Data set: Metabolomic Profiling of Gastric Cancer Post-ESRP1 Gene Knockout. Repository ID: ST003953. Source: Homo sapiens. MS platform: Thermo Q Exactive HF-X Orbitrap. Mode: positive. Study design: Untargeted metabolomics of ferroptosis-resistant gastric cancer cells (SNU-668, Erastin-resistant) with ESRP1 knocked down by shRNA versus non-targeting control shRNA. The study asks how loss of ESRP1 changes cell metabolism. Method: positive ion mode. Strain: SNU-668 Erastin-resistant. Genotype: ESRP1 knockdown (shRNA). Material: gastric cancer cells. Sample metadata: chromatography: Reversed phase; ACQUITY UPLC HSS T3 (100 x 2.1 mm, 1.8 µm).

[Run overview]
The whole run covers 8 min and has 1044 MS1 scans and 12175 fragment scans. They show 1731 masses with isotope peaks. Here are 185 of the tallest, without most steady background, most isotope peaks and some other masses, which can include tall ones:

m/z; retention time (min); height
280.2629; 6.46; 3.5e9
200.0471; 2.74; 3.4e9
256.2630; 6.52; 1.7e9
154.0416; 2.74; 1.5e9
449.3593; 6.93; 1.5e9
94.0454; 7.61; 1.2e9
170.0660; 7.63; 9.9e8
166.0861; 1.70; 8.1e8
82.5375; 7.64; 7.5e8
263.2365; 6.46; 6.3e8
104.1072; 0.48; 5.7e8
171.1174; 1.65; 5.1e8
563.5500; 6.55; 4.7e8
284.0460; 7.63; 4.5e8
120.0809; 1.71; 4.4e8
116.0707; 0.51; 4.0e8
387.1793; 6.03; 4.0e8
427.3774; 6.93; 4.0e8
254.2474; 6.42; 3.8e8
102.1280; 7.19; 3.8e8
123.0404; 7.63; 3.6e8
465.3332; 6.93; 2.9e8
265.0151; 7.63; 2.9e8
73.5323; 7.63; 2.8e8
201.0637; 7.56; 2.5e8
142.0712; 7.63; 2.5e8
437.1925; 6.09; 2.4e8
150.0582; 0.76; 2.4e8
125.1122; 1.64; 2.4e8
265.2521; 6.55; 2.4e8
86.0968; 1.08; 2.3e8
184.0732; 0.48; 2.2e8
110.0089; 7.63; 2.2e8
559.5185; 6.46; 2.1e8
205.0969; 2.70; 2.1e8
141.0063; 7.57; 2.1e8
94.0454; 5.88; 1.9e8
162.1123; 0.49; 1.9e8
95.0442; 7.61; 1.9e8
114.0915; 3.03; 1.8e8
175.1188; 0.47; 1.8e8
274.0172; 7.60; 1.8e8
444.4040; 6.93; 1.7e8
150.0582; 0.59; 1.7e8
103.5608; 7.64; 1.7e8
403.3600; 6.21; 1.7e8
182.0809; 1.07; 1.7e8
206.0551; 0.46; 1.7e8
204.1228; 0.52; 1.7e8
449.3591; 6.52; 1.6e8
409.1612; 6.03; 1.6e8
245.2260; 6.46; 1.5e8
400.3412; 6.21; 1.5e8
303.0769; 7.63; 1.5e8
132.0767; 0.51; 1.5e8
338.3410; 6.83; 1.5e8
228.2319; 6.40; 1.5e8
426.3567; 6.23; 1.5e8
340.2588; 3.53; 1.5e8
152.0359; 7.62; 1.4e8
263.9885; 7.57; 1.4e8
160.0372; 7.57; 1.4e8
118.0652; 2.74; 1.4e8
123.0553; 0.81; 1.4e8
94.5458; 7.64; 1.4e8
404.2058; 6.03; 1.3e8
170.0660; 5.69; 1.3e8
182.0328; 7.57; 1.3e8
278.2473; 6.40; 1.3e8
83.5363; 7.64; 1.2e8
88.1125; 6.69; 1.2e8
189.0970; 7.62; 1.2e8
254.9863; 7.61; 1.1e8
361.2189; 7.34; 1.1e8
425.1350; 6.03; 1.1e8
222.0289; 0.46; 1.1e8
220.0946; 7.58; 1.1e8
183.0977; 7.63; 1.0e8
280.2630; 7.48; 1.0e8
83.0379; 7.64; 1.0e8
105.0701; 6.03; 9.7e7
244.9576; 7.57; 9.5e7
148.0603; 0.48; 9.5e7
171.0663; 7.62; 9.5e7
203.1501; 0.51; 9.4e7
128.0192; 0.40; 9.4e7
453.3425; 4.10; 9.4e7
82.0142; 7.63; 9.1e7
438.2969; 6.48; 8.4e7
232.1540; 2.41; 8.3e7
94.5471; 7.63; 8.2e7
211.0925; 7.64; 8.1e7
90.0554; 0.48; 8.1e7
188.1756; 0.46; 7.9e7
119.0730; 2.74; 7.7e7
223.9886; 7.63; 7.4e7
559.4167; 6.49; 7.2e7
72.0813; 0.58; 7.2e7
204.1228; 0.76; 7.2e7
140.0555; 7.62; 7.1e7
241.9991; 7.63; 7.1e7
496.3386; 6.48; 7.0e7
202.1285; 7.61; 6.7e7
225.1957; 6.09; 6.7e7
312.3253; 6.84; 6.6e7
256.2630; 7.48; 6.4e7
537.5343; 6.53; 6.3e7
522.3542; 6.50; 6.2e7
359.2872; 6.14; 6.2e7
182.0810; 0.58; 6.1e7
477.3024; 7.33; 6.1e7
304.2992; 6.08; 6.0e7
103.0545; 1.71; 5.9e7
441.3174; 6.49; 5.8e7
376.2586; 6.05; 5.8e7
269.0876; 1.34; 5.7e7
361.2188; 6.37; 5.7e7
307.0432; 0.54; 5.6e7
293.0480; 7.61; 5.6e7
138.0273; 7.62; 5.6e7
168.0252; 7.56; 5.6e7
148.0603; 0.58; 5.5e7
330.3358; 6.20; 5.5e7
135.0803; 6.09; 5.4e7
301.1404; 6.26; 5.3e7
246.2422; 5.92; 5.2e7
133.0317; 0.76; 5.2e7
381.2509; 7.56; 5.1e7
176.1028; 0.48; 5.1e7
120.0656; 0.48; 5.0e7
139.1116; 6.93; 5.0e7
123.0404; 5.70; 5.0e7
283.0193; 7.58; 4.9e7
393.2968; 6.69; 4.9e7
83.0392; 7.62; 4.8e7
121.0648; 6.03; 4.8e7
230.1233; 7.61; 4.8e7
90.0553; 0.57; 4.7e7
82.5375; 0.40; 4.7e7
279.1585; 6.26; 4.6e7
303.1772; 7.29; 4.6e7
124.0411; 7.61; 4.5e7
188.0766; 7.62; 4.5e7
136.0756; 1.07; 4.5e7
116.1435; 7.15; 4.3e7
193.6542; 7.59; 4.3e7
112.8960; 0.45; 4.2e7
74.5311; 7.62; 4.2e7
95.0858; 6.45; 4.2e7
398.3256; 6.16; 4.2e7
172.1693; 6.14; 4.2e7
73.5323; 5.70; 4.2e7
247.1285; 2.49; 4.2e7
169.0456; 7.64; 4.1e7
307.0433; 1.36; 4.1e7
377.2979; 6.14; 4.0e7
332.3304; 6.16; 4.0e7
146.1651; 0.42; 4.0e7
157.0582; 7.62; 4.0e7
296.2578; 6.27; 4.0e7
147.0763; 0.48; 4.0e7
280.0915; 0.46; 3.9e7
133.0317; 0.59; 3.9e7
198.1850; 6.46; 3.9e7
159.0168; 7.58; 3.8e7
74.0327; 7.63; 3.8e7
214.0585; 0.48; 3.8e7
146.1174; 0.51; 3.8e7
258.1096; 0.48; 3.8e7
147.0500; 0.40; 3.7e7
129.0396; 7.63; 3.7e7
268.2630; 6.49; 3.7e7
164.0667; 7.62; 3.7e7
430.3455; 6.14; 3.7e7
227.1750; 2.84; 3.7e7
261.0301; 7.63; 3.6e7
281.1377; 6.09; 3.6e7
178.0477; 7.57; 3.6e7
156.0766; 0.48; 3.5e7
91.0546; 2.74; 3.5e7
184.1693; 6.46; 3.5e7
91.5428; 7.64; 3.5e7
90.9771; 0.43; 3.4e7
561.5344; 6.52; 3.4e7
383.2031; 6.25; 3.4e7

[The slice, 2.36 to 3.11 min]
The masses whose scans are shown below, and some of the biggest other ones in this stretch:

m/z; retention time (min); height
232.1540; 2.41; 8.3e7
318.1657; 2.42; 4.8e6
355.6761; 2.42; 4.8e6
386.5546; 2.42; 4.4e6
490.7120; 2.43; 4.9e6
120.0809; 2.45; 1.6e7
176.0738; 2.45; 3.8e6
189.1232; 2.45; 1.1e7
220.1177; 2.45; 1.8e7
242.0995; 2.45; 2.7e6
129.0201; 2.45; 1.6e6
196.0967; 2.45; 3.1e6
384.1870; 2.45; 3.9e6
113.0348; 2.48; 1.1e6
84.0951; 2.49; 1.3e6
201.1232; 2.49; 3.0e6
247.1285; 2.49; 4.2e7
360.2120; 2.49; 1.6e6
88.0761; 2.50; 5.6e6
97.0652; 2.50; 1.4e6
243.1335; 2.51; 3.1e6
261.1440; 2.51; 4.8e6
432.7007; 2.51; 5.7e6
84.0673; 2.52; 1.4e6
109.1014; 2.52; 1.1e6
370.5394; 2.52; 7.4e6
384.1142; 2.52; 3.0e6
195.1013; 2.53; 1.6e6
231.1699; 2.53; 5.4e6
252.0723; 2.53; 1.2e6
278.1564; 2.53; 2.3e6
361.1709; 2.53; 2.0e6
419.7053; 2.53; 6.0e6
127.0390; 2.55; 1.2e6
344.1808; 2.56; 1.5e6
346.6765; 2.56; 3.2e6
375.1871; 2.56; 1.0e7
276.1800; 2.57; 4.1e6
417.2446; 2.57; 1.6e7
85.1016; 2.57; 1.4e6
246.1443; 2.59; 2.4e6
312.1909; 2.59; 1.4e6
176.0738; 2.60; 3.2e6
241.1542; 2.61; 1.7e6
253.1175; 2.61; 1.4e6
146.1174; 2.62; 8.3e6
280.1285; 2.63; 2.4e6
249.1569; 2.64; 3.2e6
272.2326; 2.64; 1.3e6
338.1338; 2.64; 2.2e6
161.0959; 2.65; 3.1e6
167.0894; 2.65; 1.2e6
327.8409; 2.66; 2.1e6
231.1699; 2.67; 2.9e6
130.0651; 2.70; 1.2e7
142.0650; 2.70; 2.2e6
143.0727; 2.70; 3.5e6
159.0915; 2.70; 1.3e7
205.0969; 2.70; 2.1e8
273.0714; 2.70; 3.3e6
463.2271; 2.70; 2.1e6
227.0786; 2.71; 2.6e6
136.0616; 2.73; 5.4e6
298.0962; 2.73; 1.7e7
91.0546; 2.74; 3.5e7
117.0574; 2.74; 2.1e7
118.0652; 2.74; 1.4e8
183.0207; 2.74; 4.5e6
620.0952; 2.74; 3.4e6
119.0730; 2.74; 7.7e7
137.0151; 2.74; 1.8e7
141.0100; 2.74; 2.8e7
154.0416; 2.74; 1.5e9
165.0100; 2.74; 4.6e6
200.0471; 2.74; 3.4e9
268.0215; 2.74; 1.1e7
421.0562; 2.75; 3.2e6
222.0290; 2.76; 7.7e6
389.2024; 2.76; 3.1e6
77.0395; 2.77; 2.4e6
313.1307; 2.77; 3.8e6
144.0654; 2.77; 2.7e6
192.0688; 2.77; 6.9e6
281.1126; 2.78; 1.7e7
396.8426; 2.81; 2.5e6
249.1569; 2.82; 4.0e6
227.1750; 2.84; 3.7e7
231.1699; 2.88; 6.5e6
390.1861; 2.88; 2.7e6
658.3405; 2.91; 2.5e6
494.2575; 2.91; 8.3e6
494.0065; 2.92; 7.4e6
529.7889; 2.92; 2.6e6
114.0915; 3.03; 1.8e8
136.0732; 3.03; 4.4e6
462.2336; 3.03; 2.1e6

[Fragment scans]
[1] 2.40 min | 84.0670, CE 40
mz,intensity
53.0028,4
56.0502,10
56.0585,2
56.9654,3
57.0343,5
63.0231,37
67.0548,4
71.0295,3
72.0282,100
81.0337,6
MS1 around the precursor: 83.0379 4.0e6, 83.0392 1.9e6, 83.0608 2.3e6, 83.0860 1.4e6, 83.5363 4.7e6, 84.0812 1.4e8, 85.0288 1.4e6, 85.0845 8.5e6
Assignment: Formula: undetermined. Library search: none. The spectrum may be mixed.

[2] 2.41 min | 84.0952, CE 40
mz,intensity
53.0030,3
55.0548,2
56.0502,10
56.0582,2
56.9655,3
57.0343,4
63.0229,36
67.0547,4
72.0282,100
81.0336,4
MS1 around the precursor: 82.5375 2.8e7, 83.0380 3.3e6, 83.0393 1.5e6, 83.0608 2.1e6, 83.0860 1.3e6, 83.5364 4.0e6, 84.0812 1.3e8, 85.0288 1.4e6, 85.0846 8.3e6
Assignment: Formula: undetermined. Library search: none. The spectrum may be mixed.

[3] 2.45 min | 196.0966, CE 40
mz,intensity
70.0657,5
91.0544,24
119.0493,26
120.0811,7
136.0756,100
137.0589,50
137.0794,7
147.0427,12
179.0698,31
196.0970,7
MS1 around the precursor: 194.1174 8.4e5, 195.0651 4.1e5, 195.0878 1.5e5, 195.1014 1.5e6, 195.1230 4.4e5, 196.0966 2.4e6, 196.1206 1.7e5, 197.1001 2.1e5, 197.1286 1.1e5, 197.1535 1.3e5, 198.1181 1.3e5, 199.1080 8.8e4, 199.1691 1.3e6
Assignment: Putatively Tyrosine methyl ester (C10H13NO3, [M+H]+): Oc1ccc(CC(N)C(=O)OC)cc1.
Peaks: 91.0544 = C7H7+ benzyl/tropylium | 119.0493 = C8H7O+ (loss of C2H7NO2) | 136.0756 = C8H10NO+ tyrosine immonium | 137.0589 = C8H9O2+ (loss of C2H5NO) | 179.0698 = C10H11O3+ (loss of NH3) | 196.0970 = precursor

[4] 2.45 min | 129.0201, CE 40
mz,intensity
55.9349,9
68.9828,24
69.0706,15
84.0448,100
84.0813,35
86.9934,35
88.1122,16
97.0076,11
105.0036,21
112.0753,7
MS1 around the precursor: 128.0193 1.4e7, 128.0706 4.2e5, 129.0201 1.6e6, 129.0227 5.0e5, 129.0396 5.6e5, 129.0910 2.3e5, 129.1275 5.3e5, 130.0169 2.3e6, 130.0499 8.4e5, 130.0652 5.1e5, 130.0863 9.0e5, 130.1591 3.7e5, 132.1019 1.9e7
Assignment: Formula: undetermined. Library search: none. The spectrum may be mixed.

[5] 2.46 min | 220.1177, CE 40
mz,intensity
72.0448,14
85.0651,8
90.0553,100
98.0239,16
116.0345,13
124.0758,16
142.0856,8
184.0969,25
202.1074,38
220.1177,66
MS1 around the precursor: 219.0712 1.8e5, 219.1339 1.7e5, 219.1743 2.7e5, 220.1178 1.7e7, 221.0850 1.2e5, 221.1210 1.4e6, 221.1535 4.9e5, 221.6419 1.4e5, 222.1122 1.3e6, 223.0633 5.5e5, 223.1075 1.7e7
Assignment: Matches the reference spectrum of pantothenic acid. Formula C9H17NO5, ion [M+H]+, structure C(=O)(NCCC(=O)O)C(O)C(C)(C)CO.
Peaks: 72.0448 = C3H6NO+ | 85.0651 = C5H9O+ | 90.0553 = C3H8NO2+ | 98.0239 = C4H4NO2+ | 116.0345 = C4H6NO3+ from *C(=O)NCCC(=O)O | 124.0758 = C7H10NO+ | 142.0856 = C7H12NO2+ (loss of C2H6O3) | 184.0969 = C9H14NO3+ (loss of 2 H2O) | 202.1074 = C9H16NO4+ (loss of H2O) | 220.1177 = precursor

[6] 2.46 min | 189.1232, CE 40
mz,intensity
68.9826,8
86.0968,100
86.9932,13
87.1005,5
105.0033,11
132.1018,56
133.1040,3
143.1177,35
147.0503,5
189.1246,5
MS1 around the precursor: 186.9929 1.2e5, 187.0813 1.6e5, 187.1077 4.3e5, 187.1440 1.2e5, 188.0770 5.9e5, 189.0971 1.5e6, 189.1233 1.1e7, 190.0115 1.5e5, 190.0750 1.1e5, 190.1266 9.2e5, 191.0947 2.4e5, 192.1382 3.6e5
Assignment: Ion C8H17N2O3+, likely [M+H]+ of C8H16N2O3; structure open.
Peaks: 86.0968 = C5H12N+ | 132.1018 = C6H14NO2+ (loss of C2H3NO) | 143.1177 = C7H15N2O+ (loss of CH2O2) | 189.1246 = precursor
Ranked candidates for C8H16N2O3 [M+H]+: 0.15 Gly-Ile, CCC(C)C(NC(=O)CN)C(=O)O | 0.12 Gly-Leu, CC(C)CC(NC(=O)CN)C(=O)O | 0.73 other

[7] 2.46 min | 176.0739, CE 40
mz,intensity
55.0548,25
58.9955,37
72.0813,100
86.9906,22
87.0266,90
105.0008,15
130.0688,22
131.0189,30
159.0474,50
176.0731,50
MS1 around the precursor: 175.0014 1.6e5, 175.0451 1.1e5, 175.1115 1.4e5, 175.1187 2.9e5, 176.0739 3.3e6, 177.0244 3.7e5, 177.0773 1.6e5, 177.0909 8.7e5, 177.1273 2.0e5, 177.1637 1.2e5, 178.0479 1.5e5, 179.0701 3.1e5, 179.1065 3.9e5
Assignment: Ion C7H14NO2S+, likely [M+H]+ of C7H13NO2S; structure open.
Peaks: 55.0548 = C4H7+ | 58.9955 = C2H3S+ | 72.0813 = C4H10N+ | 86.9906 = C3H3OS+ (loss of C4H11NO) | 87.0266 = C4H7S+ (loss of C3H7NO2) | 105.0008 = C3H5O2S+ (loss of C4H9N) | 130.0688 = C6H12NS+ (loss of CH2O2) | 159.0474 = C7H11O2S+ (loss of NH3) | 176.0731 = precursor
Ranked candidates for C7H13NO2S [M+H]+: 0.08 2-propan-2-yl-1,3-thiazolidine-4-carboxylic acid, CC(C)C1NC(C(=O)O)CS1 | 0.08 2-propyl-1,3-thiazolidine-4-carboxylic acid, CCCC1NC(C(=O)O)CS1 | 0.84 other

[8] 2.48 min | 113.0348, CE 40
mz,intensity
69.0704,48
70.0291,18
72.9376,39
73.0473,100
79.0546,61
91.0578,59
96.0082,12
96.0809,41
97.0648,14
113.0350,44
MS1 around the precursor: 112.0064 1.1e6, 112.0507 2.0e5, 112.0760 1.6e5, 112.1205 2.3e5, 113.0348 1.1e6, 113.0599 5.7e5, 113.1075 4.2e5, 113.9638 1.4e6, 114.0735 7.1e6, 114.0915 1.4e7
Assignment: Tentative composition C4H5N2O2+. Some main peaks are unassigned, so the spectrum may be mixed.

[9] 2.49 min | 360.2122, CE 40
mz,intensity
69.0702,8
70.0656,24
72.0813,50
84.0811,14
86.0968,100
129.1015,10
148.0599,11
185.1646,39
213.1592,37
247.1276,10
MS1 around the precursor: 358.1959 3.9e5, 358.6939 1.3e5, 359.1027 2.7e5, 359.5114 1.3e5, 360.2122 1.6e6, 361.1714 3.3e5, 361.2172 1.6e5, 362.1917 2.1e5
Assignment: Ion C16H30N3O6+, likely [M+H]+ of C16H29N3O6; structure open.
Peaks: 69.0702 = C5H9+ | 70.0656 = C4H8N+ | 72.0813 = C4H10N+ | 84.0811 = C5H10N+ | 86.0968 = C5H12N+ | 129.1015 = C6H13N2O+ | 148.0599 = C5H10NO4+ | 185.1646 = C10H21N2O+ | 213.1592 = C11H21N2O2+
Ranked candidates for C16H29N3O6 [M+H]+: 0.48 Ile-Val-Glu, CCC(C)C(N)C(=O)NC(C(=O)NC(CCC(=O)O)C(=O)O)C(C)C | 0.06 Leu-Val-Glu, CC(C)CC(N)C(=O)NC(C(=O)NC(CCC(=O)O)C(=O)O)C(C)C | 0.04 Val-Ile-Glu, CCC(C)C(NC(=O)C(N)C(C)C)C(=O)NC(CCC(=O)O)C(=O)O | 0.42 other

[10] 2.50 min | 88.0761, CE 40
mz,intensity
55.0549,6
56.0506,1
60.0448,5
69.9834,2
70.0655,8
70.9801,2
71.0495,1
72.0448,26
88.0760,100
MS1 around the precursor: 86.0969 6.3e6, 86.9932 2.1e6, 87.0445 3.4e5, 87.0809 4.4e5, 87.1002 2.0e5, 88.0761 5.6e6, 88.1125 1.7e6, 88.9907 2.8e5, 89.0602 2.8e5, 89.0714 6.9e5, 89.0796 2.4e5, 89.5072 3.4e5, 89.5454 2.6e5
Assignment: The ion is C4H10NO+.
Peaks: 60.0448 = C2H6NO+ (loss of C2H4) | 70.0655 = C4H8N+ (loss of H2O) | 71.0495 = C4H7O+ (loss of NH3) | 72.0448 = C3H6NO+ (loss of CH4) | 88.0760 = precursor
Ranked candidates for C4H9NO [M+H]+: 0.34 Isobutyramide, CC(C)C(N)=O | 0.17 Dimethylacetamide, CC(=O)N(C)C | 0.13 Butyramide, CCCC(N)=O | 0.04 2-amino-2-methylcyclopropan-1-ol, CC1(N)CC1O | 0.04 butanal oxime, CCCC=NO | 0.28 other

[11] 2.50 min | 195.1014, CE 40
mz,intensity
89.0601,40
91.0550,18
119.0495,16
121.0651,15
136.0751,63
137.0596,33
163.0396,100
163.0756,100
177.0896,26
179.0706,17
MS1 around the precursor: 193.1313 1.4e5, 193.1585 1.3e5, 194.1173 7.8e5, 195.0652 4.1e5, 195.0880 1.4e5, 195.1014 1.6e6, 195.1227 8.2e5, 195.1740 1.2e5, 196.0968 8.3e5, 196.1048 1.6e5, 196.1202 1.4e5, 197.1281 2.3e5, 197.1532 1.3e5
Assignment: Ion C11H15O3+, likely [M+H]+ of C11H14O3; structure open.
Peaks: 91.0550 = C7H7+ | 119.0495 = C8H7O+ (loss of C3H8O2) | 121.0651 = C8H9O+ (loss of C3H6O2) | 137.0596 = C8H9O2+ (loss of C3H6O) | 163.0756 = C10H11O2+ (loss of CH4O) | 179.0706 = C10H11O3+ (loss of CH4)

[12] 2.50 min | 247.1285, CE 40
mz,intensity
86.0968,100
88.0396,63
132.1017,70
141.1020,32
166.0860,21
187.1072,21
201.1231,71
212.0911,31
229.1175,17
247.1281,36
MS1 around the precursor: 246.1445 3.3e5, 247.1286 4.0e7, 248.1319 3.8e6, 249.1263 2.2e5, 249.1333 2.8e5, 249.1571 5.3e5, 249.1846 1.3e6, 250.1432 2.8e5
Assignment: Ion C10H19N2O5+, likely [M+H]+ of C10H18N2O5; structure open.
Peaks: 86.0968 = C5H12N+ | 88.0396 = C3H6NO2+ | 132.1017 = C6H14NO2+ | 141.1020 = C7H13N2O+ | 166.0860 = C9H12NO2+ | 187.1072 = C8H15N2O3+ (loss of C2H4O2) | 201.1231 = C9H17N2O3+ (loss of CH2O2) | 212.0911 = C10H14NO4+ (loss of H2O + NH3) | 247.1281 = precursor
Ranked candidates for C10H18N2O5 [M+H]+: 0.43 beta-Aspartylleucine, CC(C)CC(NC(=O)CC(N)C(=O)O)C(=O)O | 0.03 Asp-Ile, CCC(C)C(NC(=O)C(N)CC(=O)O)C(=O)O | 0.54 other

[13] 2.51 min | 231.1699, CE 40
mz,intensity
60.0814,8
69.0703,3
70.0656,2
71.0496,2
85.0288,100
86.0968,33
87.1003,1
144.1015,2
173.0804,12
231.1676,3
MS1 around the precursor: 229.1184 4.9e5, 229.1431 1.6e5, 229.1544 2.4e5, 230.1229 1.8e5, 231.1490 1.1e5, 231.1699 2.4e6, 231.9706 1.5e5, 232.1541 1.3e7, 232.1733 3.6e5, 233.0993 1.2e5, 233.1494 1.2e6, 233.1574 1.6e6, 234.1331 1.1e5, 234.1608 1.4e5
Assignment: Ion C11H23N2O3+, likely [M+H]+ of C11H22N2O3; structure open.
Peaks: 60.0814 = C3H10N+ | 85.0288 = C4H5O2+ | 86.0968 = C5H12N+
Ranked candidates for C11H22N2O3 [M+H]+: 0.11 H-Ile-Val-OH, CCC(C)C(N)C(=O)NC(C(=O)O)C(C)C | 0.05 Leucylvaline, CC(C)CC(N)C(=O)NC(C(=O)O)C(C)C | 0.84 other

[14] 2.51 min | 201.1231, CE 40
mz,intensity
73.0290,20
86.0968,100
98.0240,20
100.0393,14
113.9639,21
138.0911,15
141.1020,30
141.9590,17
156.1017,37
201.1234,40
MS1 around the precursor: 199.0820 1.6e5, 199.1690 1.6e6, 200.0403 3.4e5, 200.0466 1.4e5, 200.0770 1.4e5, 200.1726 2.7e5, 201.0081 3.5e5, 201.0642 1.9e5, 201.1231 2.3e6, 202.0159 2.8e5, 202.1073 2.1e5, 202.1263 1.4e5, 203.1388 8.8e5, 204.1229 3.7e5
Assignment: Elutes with scan 12, which has this ion among its fragments, so it may be a piece broken off in the ion source. From this scan alone: Tentative composition C9H17N2O3+. May be an in-source fragment.
Peaks: 73.0290 = C3H5O2+ | 86.0968 = C5H12N+ | 98.0240 = C4H4NO2+ | 100.0393 = C4H6NO2+ | 138.0911 = C8H12NO+ (loss of CH5NO2) | 141.1020 = C7H13N2O+ (loss of C2H4O2) | 156.1017 = C8H14NO2+ (loss of CH3NO) | 201.1234 = precursor

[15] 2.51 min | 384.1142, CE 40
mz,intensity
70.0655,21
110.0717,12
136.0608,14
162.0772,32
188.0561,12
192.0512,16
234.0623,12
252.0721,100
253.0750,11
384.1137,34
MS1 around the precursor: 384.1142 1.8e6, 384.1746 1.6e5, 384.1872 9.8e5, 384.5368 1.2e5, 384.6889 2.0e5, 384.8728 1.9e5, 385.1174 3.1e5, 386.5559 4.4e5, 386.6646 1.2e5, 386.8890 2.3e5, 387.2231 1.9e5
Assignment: [M+H]+ of C14H17N5O8. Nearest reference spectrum S-N6-succinyladenosine, O=C(O)CC(Nc1ncnc2c1ncn2C1OC(CO)C(O)C1O)C(=O)O; the fit is partial, so an isomer is as likely.
Peaks: 136.0608 = C4H10NO4+ | 234.0623 = C9H8N5O3+ | 384.1137 = precursor

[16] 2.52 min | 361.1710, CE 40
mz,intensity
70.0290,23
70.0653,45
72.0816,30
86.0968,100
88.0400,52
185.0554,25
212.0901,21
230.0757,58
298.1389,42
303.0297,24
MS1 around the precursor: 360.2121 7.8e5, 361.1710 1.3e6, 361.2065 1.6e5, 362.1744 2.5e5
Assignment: Tentatively Asp-Asn-Ile, CCC(C)C(NC(=O)C(CC(N)=O)NC(=O)C(N)CC(=O)O)C(=O)O or a related isomer (C14H24N4O7, [M+H]+).
Peaks: 70.0290 = C3H4NO+ | 70.0653 = C4H8N+ | 72.0816 = C4H10N+ | 86.0968 = C5H12N+ | 88.0400 = C3H6NO2+ | 185.0554 = C7H9N2O4+ | 298.1389 = C13H20N3O5+ (loss of CH5NO2)
Ranked candidates for C14H24N4O7 [M+H]+: 0.11 Asp-Asn-Ile, CCC(C)C(NC(=O)C(CC(N)=O)NC(=O)C(N)CC(=O)O)C(=O)O | 0.89 other

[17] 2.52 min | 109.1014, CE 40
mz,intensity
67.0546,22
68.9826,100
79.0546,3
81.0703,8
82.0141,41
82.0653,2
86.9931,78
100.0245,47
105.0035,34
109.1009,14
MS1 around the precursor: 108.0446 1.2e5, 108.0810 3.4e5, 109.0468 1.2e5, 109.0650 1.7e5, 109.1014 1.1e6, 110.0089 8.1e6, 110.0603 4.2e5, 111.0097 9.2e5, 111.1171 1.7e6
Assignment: The ion is C8H13+. May be an in-source fragment. Some main peaks are unassigned, so the spectrum may be mixed.

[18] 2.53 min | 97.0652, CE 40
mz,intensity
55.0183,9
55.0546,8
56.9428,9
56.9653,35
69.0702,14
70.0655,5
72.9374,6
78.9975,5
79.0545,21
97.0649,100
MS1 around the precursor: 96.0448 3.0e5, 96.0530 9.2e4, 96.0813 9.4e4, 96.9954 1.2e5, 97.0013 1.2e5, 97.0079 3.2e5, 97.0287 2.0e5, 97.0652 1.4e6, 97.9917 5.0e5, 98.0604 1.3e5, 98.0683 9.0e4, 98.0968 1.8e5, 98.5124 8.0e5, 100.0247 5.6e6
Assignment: Mass differences fit H2O to 79.0545, CO to 69.0702, C2H2O to 55.0546, C3H6 to 55.0183. Fragments with one fitting formula: 79.0545 C6H7+, 69.0702 C5H9+, 55.0546 C4H7+, 55.0183 C3H3O+. Formula: undetermined. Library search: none.

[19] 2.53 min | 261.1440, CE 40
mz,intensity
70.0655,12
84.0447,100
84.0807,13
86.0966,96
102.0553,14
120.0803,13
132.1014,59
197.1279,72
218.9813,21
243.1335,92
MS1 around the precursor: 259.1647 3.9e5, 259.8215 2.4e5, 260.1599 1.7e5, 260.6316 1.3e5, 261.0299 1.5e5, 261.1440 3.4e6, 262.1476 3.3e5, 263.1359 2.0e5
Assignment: Ion C11H21N2O5+, likely [M+H]+ of C11H20N2O5; structure open.
Peaks: 70.0655 = C4H8N+ | 84.0447 = C4H6NO+ | 84.0807 = C5H10N+ | 86.0966 = C5H12N+ | 102.0553 = C4H8NO2+ | 120.0803 = C8H10N+ | 132.1014 = C6H14NO2+ | 197.1279 = C10H17N2O2+ (loss of CH2O2 + H2O) | 243.1335 = C11H19N2O4+ (loss of H2O)
Ranked candidates for C11H20N2O5 [M+H]+: 0.43 glutamylisoleucine, CCC(C)C(NC(=O)C(N)CCC(=O)O)C(=O)O | 0.03 Glu-Leu, CC(C)CC(NC(=O)C(N)CCC(=O)O)C(=O)O | 0.03 gamma-Glu-Ile, CCC(C)C(NC(=O)CCC(N)C(=O)O)C(=O)O | 0.51 other

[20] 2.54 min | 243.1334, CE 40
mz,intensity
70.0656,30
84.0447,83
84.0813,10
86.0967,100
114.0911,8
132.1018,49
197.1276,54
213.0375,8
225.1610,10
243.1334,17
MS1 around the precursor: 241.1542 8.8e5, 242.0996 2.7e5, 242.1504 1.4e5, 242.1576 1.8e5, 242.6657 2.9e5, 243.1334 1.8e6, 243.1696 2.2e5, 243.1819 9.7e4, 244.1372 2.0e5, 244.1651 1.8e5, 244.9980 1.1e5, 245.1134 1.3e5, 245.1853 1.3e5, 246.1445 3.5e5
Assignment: Elutes with scan 19, and the two masses fit one molecule, C11H20N2O5, as [M+H]+ there and [M+H-H2O]+ here. So this ion is probably C11H19N2O4+.
Peaks: 70.0656 = C4H8N+ | 84.0447 = C4H6NO+ | 84.0813 = C5H10N+ | 86.0967 = C5H12N+ | 114.0911 = C6H12NO+ | 132.1018 = C6H14NO2+ | 243.1334 = precursor

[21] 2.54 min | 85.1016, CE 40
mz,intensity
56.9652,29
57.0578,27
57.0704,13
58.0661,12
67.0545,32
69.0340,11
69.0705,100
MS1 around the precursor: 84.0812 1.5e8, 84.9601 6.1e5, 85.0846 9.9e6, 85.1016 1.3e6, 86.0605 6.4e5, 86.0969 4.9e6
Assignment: Tentative composition C6H13+. The spectrum may be mixed.
Peaks: 57.0704 = C4H9+ (loss of C2H4) | 69.0705 = C5H9+ (loss of CH4)

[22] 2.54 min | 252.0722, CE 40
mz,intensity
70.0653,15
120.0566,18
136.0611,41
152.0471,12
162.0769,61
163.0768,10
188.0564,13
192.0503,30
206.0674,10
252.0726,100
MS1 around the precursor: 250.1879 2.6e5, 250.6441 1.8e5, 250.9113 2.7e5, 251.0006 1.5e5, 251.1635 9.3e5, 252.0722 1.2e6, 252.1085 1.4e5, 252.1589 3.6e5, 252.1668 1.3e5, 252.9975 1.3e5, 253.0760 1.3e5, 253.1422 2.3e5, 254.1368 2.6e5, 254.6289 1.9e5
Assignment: Tentatively 2-(9H-purin-6-ylamino)butanedioic acid, O=C(O)CC(Nc1ncnc2[nH]cnc12)C(=O)O (C9H9N5O4, [M+H]+).

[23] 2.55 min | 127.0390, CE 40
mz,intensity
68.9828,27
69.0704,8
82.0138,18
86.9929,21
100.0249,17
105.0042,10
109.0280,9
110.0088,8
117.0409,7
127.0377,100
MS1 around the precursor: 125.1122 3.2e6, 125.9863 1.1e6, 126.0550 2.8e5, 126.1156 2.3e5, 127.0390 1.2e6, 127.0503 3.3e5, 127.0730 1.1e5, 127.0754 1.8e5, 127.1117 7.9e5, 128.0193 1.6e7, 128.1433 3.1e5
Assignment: Probably not a sample metabolite as such: magnesium adduct ion, MgC8H7+. The spectrum may be mixed.

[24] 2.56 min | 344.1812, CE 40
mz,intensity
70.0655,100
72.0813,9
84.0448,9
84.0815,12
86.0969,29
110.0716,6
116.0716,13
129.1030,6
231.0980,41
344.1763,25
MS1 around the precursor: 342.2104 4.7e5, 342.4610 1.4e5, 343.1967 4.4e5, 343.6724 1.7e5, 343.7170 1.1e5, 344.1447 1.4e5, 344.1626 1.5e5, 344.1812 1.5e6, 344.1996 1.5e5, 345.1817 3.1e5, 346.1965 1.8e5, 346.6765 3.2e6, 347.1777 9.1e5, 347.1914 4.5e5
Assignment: Ion C15H26N3O6+, likely [M+H]+ of C15H25N3O6; structure open.
Peaks: 70.0655 = C4H8N+ | 72.0813 = C4H10N+ | 84.0448 = C4H6NO+ | 84.0815 = C5H10N+ | 86.0969 = C5H12N+ | 110.0716 = C5H8N3+ | 116.0716 = C5H10NO2+ | 129.1030 = C6H13N2O+ | 231.0980 = C9H15N2O5+
Ranked candidates for C15H25N3O6 [M+H]+: 0.49 Ile-Asp-Pro, CCC(C)C(N)C(=O)NC(CC(=O)O)C(=O)N1CCCC1C(=O)O | 0.11 Leu-Asp-Pro, CC(C)CC(N)C(=O)NC(CC(=O)O)C(=O)N1CCCC1C(=O)O | 0.40 other

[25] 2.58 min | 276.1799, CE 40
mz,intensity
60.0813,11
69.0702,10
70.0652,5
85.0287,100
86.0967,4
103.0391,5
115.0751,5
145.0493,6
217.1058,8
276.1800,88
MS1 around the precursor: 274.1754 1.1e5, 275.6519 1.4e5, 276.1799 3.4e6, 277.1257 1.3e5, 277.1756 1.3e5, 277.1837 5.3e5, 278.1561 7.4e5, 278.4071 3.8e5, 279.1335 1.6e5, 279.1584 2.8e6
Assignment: Fragments are those of a acylcarnitine. Mass fits CAR 6:0;O, C13H25NO5, as [M+H]+.
Peaks: 60.0813 = C3H10N+ | 69.0702 = C5H9+ | 70.0652 = C4H8N+ | 85.0287 = C4H5O2+ | 86.0967 = C5H12N+ | 103.0391 = C4H7O3+ | 115.0751 = C6H11O2+ | 145.0493 = C6H9O4+ | 276.1800 = precursor

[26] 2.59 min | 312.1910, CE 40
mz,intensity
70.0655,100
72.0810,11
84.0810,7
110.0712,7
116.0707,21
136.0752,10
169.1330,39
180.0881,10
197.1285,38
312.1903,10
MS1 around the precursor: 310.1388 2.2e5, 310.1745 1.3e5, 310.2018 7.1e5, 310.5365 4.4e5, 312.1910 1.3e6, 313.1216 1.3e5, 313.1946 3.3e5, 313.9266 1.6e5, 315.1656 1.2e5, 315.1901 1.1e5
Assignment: Ion C15H26N3O4+, likely [M+H]+ of C15H25N3O4; structure open.
Peaks: 70.0655 = C4H8N+ | 72.0810 = C4H10N+ | 84.0810 = C5H10N+ | 110.0712 = C5H8N3+ | 116.0707 = C5H10NO2+ | 136.0752 = C8H10NO+ | 169.1330 = C9H17N2O+ | 197.1285 = C10H17N2O2+ | 312.1903 = precursor

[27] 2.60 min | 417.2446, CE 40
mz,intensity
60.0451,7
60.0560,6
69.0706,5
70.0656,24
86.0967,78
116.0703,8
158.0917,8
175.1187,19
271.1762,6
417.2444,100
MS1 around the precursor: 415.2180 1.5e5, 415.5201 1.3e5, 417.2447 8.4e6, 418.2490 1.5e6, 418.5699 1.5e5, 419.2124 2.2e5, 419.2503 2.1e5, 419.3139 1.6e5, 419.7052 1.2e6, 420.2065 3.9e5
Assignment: Ion C17H33N6O6+, likely [M+H]+ of C17H32N6O6; structure open.
Peaks: 60.0451 = C2H6NO+ | 69.0706 = C5H9+ | 70.0656 = C4H8N+ | 86.0967 = C5H12N+ | 116.0703 = C5H10NO2+ | 158.0917 = C6H12N3O2+ | 175.1187 = C6H15N4O2+ | 271.1762 = C12H23N4O3+ | 417.2444 = precursor

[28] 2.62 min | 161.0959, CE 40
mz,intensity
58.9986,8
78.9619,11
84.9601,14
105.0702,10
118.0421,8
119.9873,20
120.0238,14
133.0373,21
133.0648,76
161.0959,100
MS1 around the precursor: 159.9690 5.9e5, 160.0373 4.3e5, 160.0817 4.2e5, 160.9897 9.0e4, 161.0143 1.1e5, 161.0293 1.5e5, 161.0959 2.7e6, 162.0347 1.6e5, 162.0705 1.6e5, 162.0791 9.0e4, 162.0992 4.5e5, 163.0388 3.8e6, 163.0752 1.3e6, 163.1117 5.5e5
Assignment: Ion C11H13O+, likely [M+H]+ of C11H12O; structure open.
Peaks: 105.0702 = C8H9+ (loss of C3H4O) | 118.0421 = C8H6O+• | 133.0648 = C9H9O+ (loss of C2H4) | 161.0959 = precursor
Ranked candidates: 0.07 Ethyl 3-phenylpropionate, CCOC(=O)CCc1ccccc1 as [M+H-H2O]+ | 0.04 1-(4-prop-2-enylphenyl)ethanone, C=CCc1ccc(C(C)=O)cc1 as [M+H]+ | 0.89 other

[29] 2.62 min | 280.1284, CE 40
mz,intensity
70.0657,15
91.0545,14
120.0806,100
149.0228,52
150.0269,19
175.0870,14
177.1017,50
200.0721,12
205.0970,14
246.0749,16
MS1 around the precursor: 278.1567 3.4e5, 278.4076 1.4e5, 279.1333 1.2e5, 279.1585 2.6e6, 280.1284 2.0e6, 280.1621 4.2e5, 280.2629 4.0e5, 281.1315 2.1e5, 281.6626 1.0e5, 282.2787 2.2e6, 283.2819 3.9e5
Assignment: Ion C13H18N3O4+, likely [M+H]+ of C13H17N3O4; structure open.
Peaks: 70.0657 = C4H8N+ | 91.0545 = C7H7+ | 120.0806 = C8H10N+ | 149.0228 = C8H5O3+ | 175.0870 = C10H11N2O+ | 177.1017 = C10H13N2O+ | 205.0970 = C11H13N2O2+ (loss of C2H5NO2)
Ranked candidates for C13H17N3O4 [M+H]+: 0.16 Gly-Phe-Gly, NCC(=O)NC(Cc1ccccc1)C(=O)NCC(=O)O | 0.07 Gly-Gly-Phe, NCC(=O)NCC(=O)NC(Cc1ccccc1)C(=O)O | 0.06 Phe-Gly-Gly, NC(Cc1ccccc1)C(=O)NCC(=O)NCC(=O)O | 0.71 other

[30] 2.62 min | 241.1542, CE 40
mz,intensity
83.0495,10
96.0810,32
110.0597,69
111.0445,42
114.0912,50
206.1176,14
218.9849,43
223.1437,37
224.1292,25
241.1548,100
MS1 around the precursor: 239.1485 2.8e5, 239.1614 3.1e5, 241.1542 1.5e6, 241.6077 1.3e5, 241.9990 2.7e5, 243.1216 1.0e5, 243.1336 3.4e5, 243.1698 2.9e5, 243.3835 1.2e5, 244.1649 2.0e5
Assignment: The ion is C12H21N2O3+.
Peaks: 83.0495 = C5H7O+ | 96.0810 = C6H10N+ | 110.0597 = C6H8NO+ | 111.0445 = C6H7O2+ | 114.0912 = C6H12NO+ | 206.1176 = C12H16NO2+ (loss of H2O + NH3) | 223.1437 = C12H19N2O2+ (loss of H2O) | 224.1292 = C12H18NO3+ (loss of NH3) | 241.1548 = precursor

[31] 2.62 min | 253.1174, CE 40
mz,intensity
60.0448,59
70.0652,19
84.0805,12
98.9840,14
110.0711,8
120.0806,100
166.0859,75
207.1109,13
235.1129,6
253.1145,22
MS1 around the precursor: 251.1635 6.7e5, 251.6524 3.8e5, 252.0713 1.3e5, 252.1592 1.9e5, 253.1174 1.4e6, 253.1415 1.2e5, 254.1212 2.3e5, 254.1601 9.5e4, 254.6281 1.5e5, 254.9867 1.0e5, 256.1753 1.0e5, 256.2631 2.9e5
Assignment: C12H16N2O4, [M+H]+: Ser-phe or an isomer (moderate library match). NC(CO)C(=O)NC(Cc1ccccc1)C(=O)O.
Peaks: 60.0448 = C2H6NO+ | 70.0652 = C4H8N+ | 84.0805 = C5H10N+ | 120.0806 = C8H10N+ | 166.0859 = C9H12NO2+ (loss of C3H5NO2)

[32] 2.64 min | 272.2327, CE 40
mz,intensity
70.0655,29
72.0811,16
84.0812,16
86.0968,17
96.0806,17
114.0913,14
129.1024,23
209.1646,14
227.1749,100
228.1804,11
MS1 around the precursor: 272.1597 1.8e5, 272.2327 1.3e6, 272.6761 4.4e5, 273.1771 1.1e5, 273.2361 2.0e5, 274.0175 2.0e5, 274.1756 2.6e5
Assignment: Ion C14H30N3O2+; neutral C14H29N3O2, RDBE 2; structure open.
Peaks: 70.0655 = C4H8N+ | 72.0811 = C4H10N+ | 84.0812 = C5H10N+ | 86.0968 = C5H12N+ | 96.0806 = C6H10N+ | 114.0913 = C6H12NO+ | 129.1024 = C6H13N2O+ | 209.1646 = C12H21N2O+ | 227.1749 = C12H23N2O2+ (loss of C2H7N)

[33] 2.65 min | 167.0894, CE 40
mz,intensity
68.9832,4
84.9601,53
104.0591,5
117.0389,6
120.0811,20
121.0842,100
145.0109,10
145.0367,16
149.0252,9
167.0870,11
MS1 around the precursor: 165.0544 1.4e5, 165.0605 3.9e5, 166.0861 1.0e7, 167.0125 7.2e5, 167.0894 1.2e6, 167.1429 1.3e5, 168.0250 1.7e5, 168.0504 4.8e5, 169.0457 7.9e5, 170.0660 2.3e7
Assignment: The ion is C9H12NO2+. What was isolated is the M+1 isotope of that ion.

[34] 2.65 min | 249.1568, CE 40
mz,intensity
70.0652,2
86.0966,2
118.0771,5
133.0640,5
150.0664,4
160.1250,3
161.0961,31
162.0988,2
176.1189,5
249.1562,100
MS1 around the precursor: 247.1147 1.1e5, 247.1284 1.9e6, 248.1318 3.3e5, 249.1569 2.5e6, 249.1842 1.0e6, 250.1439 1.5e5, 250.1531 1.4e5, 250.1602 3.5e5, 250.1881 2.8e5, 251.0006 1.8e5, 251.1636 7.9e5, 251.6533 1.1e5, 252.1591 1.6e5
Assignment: The ion is C12H22N2NaO2+. This ion alone may not settle the call.
Peaks: 70.0652 = C4H8N+ | 86.0966 = C5H12N+ | 118.0771 = C9H10+• | 133.0640 = C9H9O+ | 161.0961 = C11H13O+ | 176.1189 = C12H16O+• | 249.1562 = precursor

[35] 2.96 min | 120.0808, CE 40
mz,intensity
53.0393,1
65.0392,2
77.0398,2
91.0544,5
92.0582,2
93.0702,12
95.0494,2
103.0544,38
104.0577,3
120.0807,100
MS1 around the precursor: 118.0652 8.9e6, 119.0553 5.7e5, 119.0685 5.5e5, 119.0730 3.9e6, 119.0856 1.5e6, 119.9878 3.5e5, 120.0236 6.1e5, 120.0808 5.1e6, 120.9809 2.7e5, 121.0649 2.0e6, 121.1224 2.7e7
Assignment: The ion is C8H10N+. May be an in-source fragment.
Peaks: 65.0392 = C5H5+ (loss of C3H5N) | 91.0544 = C7H7+ (loss of CH3N) | 93.0702 = C7H9+ (loss of HCN) | 103.0544 = C8H7+ (loss of NH3) | 120.0807 = precursor

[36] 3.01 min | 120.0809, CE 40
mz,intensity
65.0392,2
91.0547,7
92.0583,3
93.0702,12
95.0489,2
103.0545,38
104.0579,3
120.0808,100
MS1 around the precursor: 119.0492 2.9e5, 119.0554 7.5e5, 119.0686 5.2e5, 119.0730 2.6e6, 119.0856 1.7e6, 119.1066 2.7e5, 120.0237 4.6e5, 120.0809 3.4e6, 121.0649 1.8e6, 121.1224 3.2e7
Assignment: The ion is C8H10N+. May be an in-source fragment.
Peaks: 65.0392 = C5H5+ (loss of C3H5N) | 91.0547 = C7H7+ (loss of CH3N) | 93.0702 = C7H9+ (loss of HCN) | 103.0545 = C8H7+ (loss of NH3) | 120.0808 = precursor

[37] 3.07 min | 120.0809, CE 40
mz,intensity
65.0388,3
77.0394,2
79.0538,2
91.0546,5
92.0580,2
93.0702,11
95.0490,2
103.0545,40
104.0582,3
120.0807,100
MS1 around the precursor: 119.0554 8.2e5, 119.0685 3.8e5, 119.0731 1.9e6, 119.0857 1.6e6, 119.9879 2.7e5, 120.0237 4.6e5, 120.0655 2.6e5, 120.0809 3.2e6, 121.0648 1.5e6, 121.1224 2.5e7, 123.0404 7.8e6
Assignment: The ion is C8H10N+. May be an in-source fragment.
Peaks: 65.0388 = C5H5+ (loss of C3H5N) | 77.0394 = C6H5+ (loss of C2H5N) | 79.0538 = C6H7+ (loss of C2H3N) | 91.0546 = C7H7+ (loss of CH3N) | 93.0702 = C7H9+ (loss of HCN) | 103.0545 = C8H7+ (loss of NH3) | 120.0807 = precursor

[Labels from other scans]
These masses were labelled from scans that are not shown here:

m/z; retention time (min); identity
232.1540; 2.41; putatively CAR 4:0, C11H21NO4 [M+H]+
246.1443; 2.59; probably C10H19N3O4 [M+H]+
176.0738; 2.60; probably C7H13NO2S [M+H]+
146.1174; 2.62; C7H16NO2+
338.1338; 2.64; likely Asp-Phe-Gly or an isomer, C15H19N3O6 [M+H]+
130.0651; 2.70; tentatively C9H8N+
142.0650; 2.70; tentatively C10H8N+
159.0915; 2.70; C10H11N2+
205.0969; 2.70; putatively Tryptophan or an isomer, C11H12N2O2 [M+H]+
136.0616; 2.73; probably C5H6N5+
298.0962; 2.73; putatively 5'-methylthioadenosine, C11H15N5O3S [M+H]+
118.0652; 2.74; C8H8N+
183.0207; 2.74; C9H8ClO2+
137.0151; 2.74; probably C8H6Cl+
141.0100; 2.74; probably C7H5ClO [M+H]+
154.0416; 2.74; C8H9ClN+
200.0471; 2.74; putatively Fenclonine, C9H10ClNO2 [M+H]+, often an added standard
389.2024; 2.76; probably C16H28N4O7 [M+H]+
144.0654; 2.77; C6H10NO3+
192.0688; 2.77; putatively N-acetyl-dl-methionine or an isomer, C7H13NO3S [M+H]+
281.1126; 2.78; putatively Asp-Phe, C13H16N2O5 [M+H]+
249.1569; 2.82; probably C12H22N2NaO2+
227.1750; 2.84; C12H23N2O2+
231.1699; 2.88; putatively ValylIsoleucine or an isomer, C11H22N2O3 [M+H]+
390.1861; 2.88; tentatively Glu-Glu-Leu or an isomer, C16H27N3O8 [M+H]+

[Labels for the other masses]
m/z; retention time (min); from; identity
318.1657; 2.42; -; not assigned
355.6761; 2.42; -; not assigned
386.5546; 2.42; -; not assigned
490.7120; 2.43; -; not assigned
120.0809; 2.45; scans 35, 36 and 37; C8H10N+
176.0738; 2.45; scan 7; probably C7H13NO2S [M+H]+
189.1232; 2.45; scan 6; probably C8H16N2O3 [M+H]+
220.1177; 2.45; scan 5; putatively pantothenic acid, C9H17NO5 [M+H]+
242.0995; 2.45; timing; probably [M+Na]+ of the molecule that gives 220.1177 (putatively pantothenic acid)
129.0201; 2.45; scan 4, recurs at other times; not assigned (perhaps background, or a peak's tail)
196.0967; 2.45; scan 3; putatively Tyrosine methyl ester, C10H13NO3 [M+H]+
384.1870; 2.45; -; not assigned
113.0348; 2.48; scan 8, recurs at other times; tentatively C4H5N2O2+ (the spectrum may be mixed) (perhaps background, or a peak's tail)
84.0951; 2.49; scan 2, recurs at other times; not assigned (perhaps background, or a peak's tail)
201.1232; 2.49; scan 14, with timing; C9H17N2O3+, probably an in-source fragment of the molecule that gives 247.1285 (C10H18N2O5)
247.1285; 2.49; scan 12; probably C10H18N2O5 [M+H]+
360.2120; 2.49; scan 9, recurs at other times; probably C16H29N3O6 [M+H]+ (perhaps background, or a peak's tail)
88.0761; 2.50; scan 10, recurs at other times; C4H10NO+ (perhaps background, or a peak's tail)
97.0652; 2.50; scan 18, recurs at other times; not assigned (perhaps background, or a peak's tail)
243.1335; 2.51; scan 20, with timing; probably [M+H-H2O]+ of the molecule that gives 261.1440 (C11H20N2O5)
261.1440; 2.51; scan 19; probably C11H20N2O5 [M+H]+
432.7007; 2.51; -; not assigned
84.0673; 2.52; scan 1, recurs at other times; not assigned (perhaps background, or a peak's tail)
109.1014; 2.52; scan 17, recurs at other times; probably C8H13+ (the spectrum may be mixed) (perhaps background, or a peak's tail)
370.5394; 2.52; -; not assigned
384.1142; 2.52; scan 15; tentatively S-N6-succinyladenosine or an isomer, C14H17N5O8 [M+H]+
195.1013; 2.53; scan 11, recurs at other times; probably C11H14O3 [M+H]+ (perhaps background, or a peak's tail)
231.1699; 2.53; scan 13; probably C11H22N2O3 [M+H]+
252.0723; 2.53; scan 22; tentatively 2-(9H-purin-6-ylamino)butanedioic acid, C9H9N5O4 [M+H]+
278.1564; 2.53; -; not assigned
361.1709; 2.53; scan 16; tentatively Asp-Asn-Ile or an isomer, C14H24N4O7 [M+H]+
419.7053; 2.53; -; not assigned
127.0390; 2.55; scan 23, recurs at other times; probably a magnesium adduct ion (perhaps background, or a peak's tail)
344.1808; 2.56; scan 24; probably C15H25N3O6 [M+H]+
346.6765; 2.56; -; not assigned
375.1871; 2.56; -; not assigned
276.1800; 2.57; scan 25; CAR 6:0;O, C13H25NO5 [M+H]+
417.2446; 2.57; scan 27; probably C17H32N6O6 [M+H]+
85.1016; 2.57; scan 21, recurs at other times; tentatively C6H13+ (the spectrum may be mixed) (perhaps background, or a peak's tail)
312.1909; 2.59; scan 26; probably C15H25N3O4 [M+H]+
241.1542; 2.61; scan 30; C12H21N2O3+
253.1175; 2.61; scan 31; tentatively Ser-phe or an isomer, C12H16N2O4 [M+H]+
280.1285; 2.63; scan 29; probably C13H17N3O4 [M+H]+
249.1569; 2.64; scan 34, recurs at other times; probably C12H22N2NaO2+ (perhaps background, or a peak's tail)
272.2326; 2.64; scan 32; C14H30N3O2+
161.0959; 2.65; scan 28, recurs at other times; probably C11H12O [M+H]+ (perhaps background, or a peak's tail)
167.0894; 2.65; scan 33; perhaps an isotope peak of C9H12NO2+
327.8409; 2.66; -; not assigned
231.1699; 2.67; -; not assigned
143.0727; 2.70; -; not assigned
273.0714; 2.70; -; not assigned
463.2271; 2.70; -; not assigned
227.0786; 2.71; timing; probably [M+Na]+ of the molecule that gives 205.0969 (putatively Tryptophan or an isomer)
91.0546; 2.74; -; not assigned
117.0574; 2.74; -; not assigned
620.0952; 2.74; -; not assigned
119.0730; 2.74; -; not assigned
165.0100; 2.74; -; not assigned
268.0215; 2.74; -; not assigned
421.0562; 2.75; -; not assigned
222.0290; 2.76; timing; probably [M+Na]+ of the molecule that gives 200.0471 (putatively Fenclonine), often an added standard
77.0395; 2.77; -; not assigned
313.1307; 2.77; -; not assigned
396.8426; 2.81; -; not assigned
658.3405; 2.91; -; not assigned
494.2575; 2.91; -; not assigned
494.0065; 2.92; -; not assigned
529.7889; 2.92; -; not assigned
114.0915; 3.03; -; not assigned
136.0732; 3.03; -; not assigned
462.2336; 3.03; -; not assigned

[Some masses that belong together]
- At 2.45 min, 2 masses probably come from one molecule, putatively pantothenic acid (C9H17NO5): 220.1177 [M+H]+ and 242.0995 [M+Na]+.
- At 2.49 min, 2 masses probably come from one molecule, C10H18N2O5: 247.1285 [M+H]+ and 201.1232 fragment.
- At 2.51 min, 2 masses probably come from one molecule, C11H20N2O5: 261.1440 [M+H]+ and 243.1335 [M+H-H2O]+.
- At 2.70 min, 2 masses probably come from one molecule, putatively Tryptophan or an isomer (C11H12N2O2): 205.0969 [M+H]+ and 227.0786 [M+Na]+.
- At 2.74 min, 2 masses probably come from one molecule, putatively Fenclonine (C9H10ClNO2), often an added standard: 200.0471 [M+H]+ and 222.0290 [M+Na]+.